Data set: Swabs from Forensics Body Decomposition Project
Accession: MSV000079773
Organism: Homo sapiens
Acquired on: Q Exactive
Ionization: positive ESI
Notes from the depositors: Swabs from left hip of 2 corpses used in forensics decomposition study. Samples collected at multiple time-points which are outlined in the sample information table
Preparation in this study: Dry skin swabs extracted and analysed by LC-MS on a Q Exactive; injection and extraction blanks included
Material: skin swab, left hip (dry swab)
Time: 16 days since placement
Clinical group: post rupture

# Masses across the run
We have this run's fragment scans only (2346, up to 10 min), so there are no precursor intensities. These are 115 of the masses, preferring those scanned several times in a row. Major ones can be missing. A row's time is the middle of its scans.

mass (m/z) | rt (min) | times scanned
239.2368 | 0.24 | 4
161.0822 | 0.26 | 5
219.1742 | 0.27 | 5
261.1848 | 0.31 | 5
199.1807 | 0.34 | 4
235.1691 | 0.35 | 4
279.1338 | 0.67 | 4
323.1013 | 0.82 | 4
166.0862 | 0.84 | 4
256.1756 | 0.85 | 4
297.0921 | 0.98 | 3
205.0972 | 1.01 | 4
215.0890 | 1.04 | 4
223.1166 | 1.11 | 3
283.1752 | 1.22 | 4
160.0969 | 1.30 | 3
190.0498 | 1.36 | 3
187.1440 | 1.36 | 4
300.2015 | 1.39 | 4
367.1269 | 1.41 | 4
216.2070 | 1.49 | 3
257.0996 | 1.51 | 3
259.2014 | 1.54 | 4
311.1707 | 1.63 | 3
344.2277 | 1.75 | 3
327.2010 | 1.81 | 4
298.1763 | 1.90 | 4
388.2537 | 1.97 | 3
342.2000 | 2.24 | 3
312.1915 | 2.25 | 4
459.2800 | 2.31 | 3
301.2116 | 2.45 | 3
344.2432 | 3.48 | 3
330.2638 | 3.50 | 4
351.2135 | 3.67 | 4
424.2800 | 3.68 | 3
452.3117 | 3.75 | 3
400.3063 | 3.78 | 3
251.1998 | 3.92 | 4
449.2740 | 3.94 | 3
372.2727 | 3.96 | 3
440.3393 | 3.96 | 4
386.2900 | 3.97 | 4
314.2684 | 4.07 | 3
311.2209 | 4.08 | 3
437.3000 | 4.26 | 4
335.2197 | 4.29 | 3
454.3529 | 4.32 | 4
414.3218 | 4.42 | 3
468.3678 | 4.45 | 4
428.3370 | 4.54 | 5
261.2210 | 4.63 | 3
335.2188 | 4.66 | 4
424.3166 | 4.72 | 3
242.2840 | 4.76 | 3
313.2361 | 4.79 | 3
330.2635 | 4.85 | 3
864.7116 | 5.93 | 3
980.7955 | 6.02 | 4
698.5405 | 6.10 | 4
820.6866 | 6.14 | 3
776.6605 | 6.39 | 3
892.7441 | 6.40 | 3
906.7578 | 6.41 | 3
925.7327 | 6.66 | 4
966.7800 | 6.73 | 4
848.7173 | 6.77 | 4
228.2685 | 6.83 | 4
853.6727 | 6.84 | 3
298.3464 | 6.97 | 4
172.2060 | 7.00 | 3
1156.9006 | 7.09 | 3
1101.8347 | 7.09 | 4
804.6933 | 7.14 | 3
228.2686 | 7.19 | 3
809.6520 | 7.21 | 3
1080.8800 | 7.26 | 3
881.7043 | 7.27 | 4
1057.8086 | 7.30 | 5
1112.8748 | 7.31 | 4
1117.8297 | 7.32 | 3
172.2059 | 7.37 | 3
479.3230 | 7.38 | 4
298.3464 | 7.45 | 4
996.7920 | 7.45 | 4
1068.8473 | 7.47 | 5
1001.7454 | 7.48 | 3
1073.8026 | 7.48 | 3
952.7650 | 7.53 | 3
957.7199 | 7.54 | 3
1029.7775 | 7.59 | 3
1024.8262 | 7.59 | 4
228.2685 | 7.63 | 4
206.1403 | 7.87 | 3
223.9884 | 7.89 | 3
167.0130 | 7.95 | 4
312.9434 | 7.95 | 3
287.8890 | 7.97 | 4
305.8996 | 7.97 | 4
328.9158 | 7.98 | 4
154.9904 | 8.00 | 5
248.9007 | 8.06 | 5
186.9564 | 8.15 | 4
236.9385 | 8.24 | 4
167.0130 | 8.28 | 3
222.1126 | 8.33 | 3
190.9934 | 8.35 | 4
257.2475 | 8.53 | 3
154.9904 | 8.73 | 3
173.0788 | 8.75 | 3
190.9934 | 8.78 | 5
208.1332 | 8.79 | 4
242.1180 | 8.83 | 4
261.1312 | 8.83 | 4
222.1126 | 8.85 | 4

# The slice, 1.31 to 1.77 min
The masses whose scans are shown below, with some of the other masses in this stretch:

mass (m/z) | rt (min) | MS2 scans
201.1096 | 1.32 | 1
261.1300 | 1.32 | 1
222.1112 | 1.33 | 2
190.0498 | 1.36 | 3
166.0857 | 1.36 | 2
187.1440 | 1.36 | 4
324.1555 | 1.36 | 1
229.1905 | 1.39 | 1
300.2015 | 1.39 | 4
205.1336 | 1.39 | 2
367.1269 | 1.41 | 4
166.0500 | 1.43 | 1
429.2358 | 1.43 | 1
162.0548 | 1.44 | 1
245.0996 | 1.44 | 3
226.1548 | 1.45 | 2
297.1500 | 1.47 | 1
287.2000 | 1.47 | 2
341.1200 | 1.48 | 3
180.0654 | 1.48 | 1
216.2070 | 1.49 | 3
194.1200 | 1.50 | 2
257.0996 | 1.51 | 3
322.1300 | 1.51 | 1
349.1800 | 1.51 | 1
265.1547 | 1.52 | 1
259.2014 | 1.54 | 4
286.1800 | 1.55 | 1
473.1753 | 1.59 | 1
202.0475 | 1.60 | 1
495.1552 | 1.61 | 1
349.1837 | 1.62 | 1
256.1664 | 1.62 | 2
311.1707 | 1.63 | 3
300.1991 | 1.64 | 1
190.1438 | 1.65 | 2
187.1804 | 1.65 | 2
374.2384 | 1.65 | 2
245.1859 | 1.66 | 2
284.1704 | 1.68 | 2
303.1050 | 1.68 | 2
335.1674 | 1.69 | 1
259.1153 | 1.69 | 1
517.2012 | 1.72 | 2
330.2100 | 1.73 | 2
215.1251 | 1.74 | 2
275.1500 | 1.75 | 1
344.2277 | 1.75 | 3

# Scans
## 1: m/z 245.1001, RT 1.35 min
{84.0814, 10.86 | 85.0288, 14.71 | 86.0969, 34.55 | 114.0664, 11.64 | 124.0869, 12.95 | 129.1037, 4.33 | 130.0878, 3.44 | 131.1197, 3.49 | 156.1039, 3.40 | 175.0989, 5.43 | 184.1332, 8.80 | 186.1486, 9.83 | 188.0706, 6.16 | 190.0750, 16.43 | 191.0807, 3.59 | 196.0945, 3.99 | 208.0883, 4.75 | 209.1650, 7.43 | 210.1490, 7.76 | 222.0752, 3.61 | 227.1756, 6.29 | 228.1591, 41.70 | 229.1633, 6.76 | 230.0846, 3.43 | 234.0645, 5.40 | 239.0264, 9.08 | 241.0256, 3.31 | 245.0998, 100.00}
Fragments with one fitting formula: 124.0869 C6H10N3+, 86.0969 C5H12N+, 84.0814 C5H10N+. No formula scored well. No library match.

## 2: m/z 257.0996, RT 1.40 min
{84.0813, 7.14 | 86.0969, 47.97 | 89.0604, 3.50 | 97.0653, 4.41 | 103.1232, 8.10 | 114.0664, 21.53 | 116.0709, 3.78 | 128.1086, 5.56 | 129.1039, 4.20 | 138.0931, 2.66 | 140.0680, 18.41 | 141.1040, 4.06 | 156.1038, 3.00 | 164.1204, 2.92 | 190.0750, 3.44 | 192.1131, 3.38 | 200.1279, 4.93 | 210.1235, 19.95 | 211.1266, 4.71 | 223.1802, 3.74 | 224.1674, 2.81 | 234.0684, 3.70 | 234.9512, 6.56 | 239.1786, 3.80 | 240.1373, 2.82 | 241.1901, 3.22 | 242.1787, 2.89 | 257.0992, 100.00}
Fragments with one fitting formula: 116.0709 C5H10NO2+, 103.1232 C5H15N2+, 97.0653 C6H9O+, 89.0604 C4H9O2+, 86.0969 C5H12N+, 84.0813 C5H10N+. No formula scored well. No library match.

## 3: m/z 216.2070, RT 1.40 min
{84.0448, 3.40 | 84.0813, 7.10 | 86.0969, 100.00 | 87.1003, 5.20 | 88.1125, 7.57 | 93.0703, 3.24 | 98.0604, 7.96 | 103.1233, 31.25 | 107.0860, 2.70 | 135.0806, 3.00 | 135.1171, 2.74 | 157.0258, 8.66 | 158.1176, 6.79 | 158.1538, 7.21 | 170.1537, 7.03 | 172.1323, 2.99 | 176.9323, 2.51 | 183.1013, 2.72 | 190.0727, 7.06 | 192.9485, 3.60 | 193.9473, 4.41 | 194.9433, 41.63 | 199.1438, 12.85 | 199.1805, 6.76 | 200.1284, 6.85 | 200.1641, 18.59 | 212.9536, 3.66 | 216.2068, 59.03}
Ion formula probably C11H26N3O+.
Assigned peaks: 84.0813 C5H10N+; 86.0969 C5H12N+; 88.1125 C5H14N+; 98.0604 C5H8NO+; 103.1233 C5H15N2+; 158.1538 C9H20NO+ (loss of C2H6N2); 170.1537 C10H20NO+ (loss of CH6N2); 199.1805 C11H23N2O+ (loss of NH3); 216.2068 precursor

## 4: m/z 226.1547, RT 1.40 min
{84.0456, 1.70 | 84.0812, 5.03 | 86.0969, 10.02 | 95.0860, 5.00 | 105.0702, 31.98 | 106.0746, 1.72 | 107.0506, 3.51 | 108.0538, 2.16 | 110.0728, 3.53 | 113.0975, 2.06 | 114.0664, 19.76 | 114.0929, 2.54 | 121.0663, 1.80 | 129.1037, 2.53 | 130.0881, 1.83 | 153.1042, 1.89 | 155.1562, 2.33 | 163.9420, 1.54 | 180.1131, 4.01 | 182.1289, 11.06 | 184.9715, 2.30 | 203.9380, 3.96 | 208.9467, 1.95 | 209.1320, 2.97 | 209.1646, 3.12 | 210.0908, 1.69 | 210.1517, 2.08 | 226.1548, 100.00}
Ion formula probably C11H20N3O2+.
Assigned peaks: 84.0812 C5H10N+; 86.0969 C5H12N+; 95.0860 C7H11+; 105.0702 C8H9+; 114.0664 C4H8N3O+; 180.1131 C9H14N3O+ (loss of C2H6O); 182.1289 C9H16N3O+ (loss of C2H4O); 226.1548 precursor

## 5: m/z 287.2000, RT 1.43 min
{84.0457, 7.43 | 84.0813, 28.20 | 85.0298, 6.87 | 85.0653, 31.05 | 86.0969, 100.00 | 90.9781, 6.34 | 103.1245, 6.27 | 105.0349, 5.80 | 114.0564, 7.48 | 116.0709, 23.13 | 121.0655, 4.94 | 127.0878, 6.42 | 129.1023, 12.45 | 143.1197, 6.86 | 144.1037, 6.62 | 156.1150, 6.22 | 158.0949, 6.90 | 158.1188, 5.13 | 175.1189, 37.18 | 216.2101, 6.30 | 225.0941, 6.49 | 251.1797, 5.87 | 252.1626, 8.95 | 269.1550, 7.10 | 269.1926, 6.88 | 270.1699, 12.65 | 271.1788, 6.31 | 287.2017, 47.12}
Fragments with one fitting formula: 86.0969 C5H12N+, 85.0653 C5H9O+, 84.0813 C5H10N+. No formula scored well. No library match.

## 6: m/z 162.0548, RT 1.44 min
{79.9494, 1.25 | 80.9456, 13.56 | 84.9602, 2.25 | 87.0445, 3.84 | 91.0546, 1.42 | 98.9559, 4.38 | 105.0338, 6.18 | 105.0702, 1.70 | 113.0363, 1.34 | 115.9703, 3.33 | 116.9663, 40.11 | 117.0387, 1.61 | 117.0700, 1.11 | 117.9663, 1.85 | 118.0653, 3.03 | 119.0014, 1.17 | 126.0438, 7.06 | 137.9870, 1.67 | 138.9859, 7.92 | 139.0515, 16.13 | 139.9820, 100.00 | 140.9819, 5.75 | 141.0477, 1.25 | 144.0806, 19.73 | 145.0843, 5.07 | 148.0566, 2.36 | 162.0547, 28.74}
The ion is C9H8NO2+. Possibly formed in the source. Much of the strong signal is not assigned to this ion.

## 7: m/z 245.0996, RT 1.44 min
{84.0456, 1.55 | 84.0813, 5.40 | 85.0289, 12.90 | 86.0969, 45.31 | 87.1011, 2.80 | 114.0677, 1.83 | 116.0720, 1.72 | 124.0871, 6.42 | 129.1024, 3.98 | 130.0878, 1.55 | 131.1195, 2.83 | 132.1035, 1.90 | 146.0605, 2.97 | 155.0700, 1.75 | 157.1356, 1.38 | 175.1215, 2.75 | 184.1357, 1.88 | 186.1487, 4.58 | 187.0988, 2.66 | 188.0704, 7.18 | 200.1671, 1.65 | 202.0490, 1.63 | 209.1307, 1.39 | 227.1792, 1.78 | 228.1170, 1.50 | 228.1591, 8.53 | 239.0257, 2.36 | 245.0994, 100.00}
Fragments with one fitting formula: 86.0969 C5H12N+, 84.0813 C5H10N+. No formula scored well. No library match.

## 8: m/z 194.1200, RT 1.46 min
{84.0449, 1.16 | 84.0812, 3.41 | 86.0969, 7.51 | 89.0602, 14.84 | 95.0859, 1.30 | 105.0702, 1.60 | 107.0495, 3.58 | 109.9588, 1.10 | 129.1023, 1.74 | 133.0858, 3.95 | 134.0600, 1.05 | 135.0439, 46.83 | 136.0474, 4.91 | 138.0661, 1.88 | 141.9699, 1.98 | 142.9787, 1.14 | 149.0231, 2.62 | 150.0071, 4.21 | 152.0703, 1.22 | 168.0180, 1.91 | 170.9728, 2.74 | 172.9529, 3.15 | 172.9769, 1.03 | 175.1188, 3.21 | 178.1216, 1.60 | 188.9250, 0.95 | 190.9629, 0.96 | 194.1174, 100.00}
Ion C11H16NO2+, likely [M+H]+ of C11H15NO2; structure open.
Assigned peaks: 84.0812 C5H10N+; 86.0969 C5H12N+; 107.0495 C7H7O+ (loss of C4H9NO); 135.0439 C8H7O2+ (loss of C3H9N); 194.1174 precursor

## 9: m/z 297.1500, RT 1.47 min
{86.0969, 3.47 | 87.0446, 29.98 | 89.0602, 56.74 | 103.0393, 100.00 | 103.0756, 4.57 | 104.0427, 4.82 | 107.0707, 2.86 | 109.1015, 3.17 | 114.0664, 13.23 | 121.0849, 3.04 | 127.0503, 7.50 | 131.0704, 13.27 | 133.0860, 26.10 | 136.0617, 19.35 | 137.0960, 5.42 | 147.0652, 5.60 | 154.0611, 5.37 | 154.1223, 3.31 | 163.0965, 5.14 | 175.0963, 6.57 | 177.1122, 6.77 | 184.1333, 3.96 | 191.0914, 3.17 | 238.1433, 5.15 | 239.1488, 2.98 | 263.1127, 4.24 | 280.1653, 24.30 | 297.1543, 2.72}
Probably not a sample metabolite as such: magnesium adduct ion, MgC10H24N3O4Na+.

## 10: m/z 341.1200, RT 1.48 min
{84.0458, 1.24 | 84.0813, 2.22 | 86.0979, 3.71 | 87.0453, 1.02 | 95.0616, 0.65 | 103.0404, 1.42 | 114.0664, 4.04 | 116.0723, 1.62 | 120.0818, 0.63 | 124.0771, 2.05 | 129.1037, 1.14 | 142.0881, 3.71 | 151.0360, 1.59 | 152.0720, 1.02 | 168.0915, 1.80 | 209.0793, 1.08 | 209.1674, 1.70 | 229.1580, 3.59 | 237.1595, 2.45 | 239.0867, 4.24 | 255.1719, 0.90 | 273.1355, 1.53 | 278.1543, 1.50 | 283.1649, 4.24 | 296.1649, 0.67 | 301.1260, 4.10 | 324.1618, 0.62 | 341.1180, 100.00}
Losses from the precursor: C5H8O4 to 209.0793. Fragments with one fitting formula: 120.0818 C8H10N+, 84.0813 C5H10N+. No formula scored well. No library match.

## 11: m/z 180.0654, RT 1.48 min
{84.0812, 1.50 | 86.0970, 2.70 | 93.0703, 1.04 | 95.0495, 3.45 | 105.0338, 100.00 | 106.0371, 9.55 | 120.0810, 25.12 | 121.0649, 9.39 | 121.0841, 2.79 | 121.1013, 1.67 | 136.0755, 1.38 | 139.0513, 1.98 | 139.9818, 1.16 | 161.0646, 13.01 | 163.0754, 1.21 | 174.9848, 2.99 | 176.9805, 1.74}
[M+H]+ of C9H9NO3, probably Hippuric acid, O=C(O)CNC(=O)c1ccccc1. Likely class: Benzene and substituted derivatives.
Assigned peaks: 105.0338 C7H5O+ benzoyl; 121.0649 C8H9O+ (loss of CHNO2)
Possible structures for C9H9NO3 [M+H]+ (probability): Hippuric acid, O=C(O)CNC(=O)c1ccccc1: 88%; something else: 12%

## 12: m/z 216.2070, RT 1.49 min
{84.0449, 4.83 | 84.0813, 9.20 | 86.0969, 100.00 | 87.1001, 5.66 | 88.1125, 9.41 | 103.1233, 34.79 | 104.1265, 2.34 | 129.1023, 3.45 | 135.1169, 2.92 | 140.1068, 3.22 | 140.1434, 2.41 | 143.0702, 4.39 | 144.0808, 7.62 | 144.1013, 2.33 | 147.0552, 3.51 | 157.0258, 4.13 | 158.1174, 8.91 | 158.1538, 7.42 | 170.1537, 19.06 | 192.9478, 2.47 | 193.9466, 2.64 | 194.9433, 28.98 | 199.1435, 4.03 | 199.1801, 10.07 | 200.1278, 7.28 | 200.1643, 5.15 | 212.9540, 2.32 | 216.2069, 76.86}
Ion formula probably C11H26N3O+.
Assigned peaks: 84.0449 C4H6NO+; 84.0813 C5H10N+; 86.0969 C5H12N+; 88.1125 C5H14N+; 103.1233 C5H15N2+; 158.1538 C9H20NO+ (loss of C2H6N2); 170.1537 C10H20NO+ (loss of CH6N2); 199.1801 C11H23N2O+ (loss of NH3); 216.2069 precursor

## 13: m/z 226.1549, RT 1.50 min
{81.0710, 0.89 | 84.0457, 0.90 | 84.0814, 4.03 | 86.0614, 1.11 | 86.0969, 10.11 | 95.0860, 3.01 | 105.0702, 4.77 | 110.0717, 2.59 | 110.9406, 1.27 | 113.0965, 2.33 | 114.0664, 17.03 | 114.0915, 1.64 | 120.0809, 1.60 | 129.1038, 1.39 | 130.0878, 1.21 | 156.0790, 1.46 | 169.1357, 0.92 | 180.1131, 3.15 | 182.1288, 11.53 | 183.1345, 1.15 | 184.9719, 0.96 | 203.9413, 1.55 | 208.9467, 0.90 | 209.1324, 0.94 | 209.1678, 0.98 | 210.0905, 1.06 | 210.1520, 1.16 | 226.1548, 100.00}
Ion formula probably C11H20N3O2+.
Assigned peaks: 81.0710 C6H9+; 84.0814 C5H10N+; 86.0969 C5H12N+; 95.0860 C7H11+; 105.0702 C8H9+; 110.0717 C5H8N3+; 113.0965 C7H13O+; 114.0664 C4H8N3O+; 114.0915 C6H12NO+; 120.0809 C8H10N+; 180.1131 C9H14N3O+ (loss of C2H6O); 182.1288 C9H16N3O+ (loss of C2H4O); 226.1548 precursor

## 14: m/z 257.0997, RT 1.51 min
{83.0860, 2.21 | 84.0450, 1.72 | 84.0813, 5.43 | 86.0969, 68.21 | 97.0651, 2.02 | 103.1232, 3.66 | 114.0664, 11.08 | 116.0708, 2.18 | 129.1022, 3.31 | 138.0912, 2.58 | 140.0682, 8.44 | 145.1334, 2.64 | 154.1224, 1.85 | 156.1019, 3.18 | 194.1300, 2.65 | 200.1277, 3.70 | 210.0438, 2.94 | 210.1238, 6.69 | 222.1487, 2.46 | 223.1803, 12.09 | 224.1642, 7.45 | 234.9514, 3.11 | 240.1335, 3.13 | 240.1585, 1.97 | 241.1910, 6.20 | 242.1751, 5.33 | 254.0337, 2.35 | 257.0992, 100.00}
Fragments with one fitting formula: 103.1232 C5H15N2+, 86.0969 C5H12N+, 84.0813 C5H10N+. No formula scored well. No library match.

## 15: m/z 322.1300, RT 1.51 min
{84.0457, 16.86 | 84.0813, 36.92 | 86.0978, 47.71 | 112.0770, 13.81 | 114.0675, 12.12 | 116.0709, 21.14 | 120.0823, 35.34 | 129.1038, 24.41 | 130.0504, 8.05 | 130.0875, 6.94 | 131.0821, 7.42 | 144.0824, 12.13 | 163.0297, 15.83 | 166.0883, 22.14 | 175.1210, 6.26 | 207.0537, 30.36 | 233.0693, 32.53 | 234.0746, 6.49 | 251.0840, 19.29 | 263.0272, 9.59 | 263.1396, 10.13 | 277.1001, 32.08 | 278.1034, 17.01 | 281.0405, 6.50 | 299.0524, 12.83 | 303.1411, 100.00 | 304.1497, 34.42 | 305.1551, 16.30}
Fragments with one fitting formula: 130.0504 C5H8NO3+, 116.0709 C5H10NO2+, 84.0813 C5H10N+. No formula scored well. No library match.

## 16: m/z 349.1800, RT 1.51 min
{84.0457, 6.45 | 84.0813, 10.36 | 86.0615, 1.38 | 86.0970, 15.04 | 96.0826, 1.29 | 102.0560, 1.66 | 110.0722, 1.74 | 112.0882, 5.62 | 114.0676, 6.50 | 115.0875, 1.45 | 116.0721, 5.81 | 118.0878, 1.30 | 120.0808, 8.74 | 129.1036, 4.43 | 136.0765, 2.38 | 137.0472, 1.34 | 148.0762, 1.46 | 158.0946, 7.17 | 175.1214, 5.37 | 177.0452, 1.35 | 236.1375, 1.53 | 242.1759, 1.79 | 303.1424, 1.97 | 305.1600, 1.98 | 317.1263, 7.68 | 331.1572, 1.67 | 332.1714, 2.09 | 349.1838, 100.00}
Fragments with one fitting formula: 136.0765 C8H10NO+, 120.0808 C8H10N+, 115.0875 C5H11N2O+, 102.0560 C4H8NO2+, 86.0970 C5H12N+, 84.0813 C5H10N+. No formula scored well. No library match.

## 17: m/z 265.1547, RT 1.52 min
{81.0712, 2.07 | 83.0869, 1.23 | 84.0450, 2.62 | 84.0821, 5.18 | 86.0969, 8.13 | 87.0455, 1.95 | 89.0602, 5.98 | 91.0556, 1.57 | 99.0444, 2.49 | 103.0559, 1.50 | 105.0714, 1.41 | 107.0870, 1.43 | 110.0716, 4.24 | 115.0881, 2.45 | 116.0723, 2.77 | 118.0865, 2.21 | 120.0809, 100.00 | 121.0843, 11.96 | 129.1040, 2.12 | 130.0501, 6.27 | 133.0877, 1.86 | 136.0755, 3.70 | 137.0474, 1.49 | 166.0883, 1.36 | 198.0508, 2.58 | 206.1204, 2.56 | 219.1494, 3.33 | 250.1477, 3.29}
[M+H]+ of C14H20N2O3; probably Phenylalanylvaline, CC(C)C(NC(=O)C(N)Cc1ccccc1)C(=O)O or a near isomer. Likely class: Carboxylic acids and derivatives.
Assigned peaks: 86.0969 C5H12N+; 120.0809 C8H10N+; 130.0501 C5H8NO3+

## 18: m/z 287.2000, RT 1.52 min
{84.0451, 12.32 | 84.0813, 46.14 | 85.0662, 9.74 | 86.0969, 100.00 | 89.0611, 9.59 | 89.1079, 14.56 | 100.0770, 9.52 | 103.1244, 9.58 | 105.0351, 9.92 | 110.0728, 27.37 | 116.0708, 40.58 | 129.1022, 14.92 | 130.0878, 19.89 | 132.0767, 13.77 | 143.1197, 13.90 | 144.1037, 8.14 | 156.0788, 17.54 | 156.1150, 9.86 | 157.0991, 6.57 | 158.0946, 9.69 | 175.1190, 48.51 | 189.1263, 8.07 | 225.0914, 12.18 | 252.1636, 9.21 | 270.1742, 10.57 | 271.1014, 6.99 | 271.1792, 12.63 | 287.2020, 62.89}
Losses from the precursor: NH3 to 270.1742. Fragments with one fitting formula: 89.1079 C4H13N2+, 86.0969 C5H12N+, 84.0813 C5H10N+, 84.0451 C4H6NO+. No formula scored well. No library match.

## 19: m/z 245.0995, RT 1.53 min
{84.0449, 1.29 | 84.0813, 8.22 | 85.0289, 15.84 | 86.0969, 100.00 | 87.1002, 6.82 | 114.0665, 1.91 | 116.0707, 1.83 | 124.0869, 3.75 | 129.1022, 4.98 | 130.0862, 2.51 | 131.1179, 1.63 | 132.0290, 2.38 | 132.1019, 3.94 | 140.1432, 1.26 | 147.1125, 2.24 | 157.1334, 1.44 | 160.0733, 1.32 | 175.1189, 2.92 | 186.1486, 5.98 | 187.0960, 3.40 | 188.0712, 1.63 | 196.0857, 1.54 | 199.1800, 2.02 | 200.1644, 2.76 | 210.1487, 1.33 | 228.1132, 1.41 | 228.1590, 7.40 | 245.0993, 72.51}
Fragments with one fitting formula: 86.0969 C5H12N+, 84.0813 C5H10N+. No formula scored well. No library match.

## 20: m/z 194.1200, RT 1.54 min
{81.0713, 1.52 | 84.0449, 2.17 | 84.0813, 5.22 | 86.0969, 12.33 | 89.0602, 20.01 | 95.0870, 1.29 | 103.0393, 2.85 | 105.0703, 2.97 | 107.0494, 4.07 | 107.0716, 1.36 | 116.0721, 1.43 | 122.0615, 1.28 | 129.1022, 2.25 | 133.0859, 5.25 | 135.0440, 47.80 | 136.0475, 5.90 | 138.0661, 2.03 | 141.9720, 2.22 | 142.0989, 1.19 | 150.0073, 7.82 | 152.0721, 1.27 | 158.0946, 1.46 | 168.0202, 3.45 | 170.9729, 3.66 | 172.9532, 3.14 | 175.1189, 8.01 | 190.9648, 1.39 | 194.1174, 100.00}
Ion C11H16NO2+, likely [M+H]+ of C11H15NO2; structure open.
Assigned peaks: 84.0449 C4H6NO+; 84.0813 C5H10N+; 86.0969 C5H12N+; 105.0703 C8H9+ (loss of C3H7NO2); 107.0494 C7H7O+ (loss of C4H9NO); 135.0440 C8H7O2+ (loss of C3H9N); 194.1174 precursor

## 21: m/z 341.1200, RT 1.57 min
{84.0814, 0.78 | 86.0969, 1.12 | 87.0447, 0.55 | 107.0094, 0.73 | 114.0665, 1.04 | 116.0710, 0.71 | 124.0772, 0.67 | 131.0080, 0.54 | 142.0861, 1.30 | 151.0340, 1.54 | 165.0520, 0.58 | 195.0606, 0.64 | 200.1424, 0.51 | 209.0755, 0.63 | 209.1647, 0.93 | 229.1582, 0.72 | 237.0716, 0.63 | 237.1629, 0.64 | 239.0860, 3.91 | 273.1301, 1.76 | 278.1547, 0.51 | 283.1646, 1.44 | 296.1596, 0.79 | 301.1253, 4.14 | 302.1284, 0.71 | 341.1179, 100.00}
Fragments with one fitting formula: 116.0710 C5H10NO2+, 87.0447 C4H7O2+, 86.0969 C5H12N+, 84.0814 C5H10N+. No formula scored well. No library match.

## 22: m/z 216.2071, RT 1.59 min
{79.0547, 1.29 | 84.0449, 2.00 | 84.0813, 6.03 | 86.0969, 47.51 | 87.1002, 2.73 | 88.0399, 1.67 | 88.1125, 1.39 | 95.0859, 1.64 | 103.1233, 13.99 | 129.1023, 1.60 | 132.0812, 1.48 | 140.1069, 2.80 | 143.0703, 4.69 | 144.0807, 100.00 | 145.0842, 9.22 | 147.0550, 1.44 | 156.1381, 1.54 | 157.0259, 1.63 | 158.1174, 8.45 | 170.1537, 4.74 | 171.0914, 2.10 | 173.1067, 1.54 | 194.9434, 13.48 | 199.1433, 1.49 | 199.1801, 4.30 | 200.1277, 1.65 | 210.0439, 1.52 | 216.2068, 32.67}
Fragments with one fitting formula: 103.1233 C5H15N2+, 86.0969 C5H12N+, 84.0813 C5H10N+. No formula scored well. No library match.

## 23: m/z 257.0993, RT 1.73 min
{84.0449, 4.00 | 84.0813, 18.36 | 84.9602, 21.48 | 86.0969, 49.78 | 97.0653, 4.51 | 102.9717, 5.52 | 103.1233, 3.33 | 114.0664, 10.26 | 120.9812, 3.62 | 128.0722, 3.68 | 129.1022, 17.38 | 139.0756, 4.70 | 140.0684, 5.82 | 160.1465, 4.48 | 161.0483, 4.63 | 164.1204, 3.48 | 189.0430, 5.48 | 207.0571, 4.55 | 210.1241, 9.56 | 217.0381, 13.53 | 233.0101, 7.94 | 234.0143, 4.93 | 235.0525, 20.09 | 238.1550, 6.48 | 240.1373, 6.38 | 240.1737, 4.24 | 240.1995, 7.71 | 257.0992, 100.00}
Fragments with one fitting formula: 103.1233 C5H15N2+, 97.0653 C6H9O+. No formula scored well. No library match.

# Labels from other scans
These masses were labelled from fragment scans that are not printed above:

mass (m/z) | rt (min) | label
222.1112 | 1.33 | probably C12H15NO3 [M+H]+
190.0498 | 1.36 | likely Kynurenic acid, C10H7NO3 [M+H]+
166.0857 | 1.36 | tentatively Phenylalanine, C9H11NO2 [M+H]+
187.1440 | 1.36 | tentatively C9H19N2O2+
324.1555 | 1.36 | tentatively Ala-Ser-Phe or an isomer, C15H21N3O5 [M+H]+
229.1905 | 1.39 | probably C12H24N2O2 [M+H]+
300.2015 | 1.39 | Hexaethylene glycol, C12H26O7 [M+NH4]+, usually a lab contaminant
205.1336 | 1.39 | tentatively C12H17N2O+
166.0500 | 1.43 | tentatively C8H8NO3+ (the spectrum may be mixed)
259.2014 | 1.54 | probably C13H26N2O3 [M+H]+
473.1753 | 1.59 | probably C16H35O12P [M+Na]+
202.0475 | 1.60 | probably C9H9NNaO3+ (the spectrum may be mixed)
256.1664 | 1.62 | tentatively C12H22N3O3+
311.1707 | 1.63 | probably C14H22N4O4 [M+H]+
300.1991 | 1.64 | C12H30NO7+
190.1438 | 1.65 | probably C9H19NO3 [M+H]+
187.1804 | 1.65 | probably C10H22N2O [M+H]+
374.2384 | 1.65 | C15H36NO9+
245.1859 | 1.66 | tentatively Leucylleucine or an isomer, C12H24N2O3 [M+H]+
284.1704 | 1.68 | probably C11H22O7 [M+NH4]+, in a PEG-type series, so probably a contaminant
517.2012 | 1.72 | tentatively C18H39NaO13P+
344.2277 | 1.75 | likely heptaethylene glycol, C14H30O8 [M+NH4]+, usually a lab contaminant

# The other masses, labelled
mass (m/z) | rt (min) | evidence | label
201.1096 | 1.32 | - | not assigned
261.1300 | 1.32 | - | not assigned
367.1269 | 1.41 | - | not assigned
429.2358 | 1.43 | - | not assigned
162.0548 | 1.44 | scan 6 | probably C9H8NO2+ (the spectrum may be mixed)
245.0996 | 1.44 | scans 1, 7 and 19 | not assigned
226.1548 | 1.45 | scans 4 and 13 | tentatively C11H20N3O2+
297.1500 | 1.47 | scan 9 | probably a magnesium adduct ion
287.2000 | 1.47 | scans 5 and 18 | not assigned
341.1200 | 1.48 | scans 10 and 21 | not assigned
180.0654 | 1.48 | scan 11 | likely Hippuric acid, C9H9NO3 [M+H]+
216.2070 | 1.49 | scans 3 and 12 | tentatively C11H26N3O+
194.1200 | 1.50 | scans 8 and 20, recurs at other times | probably C11H15NO2 [M+H]+ (perhaps background, or a peak's tail)
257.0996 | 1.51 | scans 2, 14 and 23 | not assigned
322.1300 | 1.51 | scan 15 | not assigned
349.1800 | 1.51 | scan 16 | not assigned
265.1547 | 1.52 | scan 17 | likely Phenylalanylvaline or an isomer, C14H20N2O3 [M+H]+
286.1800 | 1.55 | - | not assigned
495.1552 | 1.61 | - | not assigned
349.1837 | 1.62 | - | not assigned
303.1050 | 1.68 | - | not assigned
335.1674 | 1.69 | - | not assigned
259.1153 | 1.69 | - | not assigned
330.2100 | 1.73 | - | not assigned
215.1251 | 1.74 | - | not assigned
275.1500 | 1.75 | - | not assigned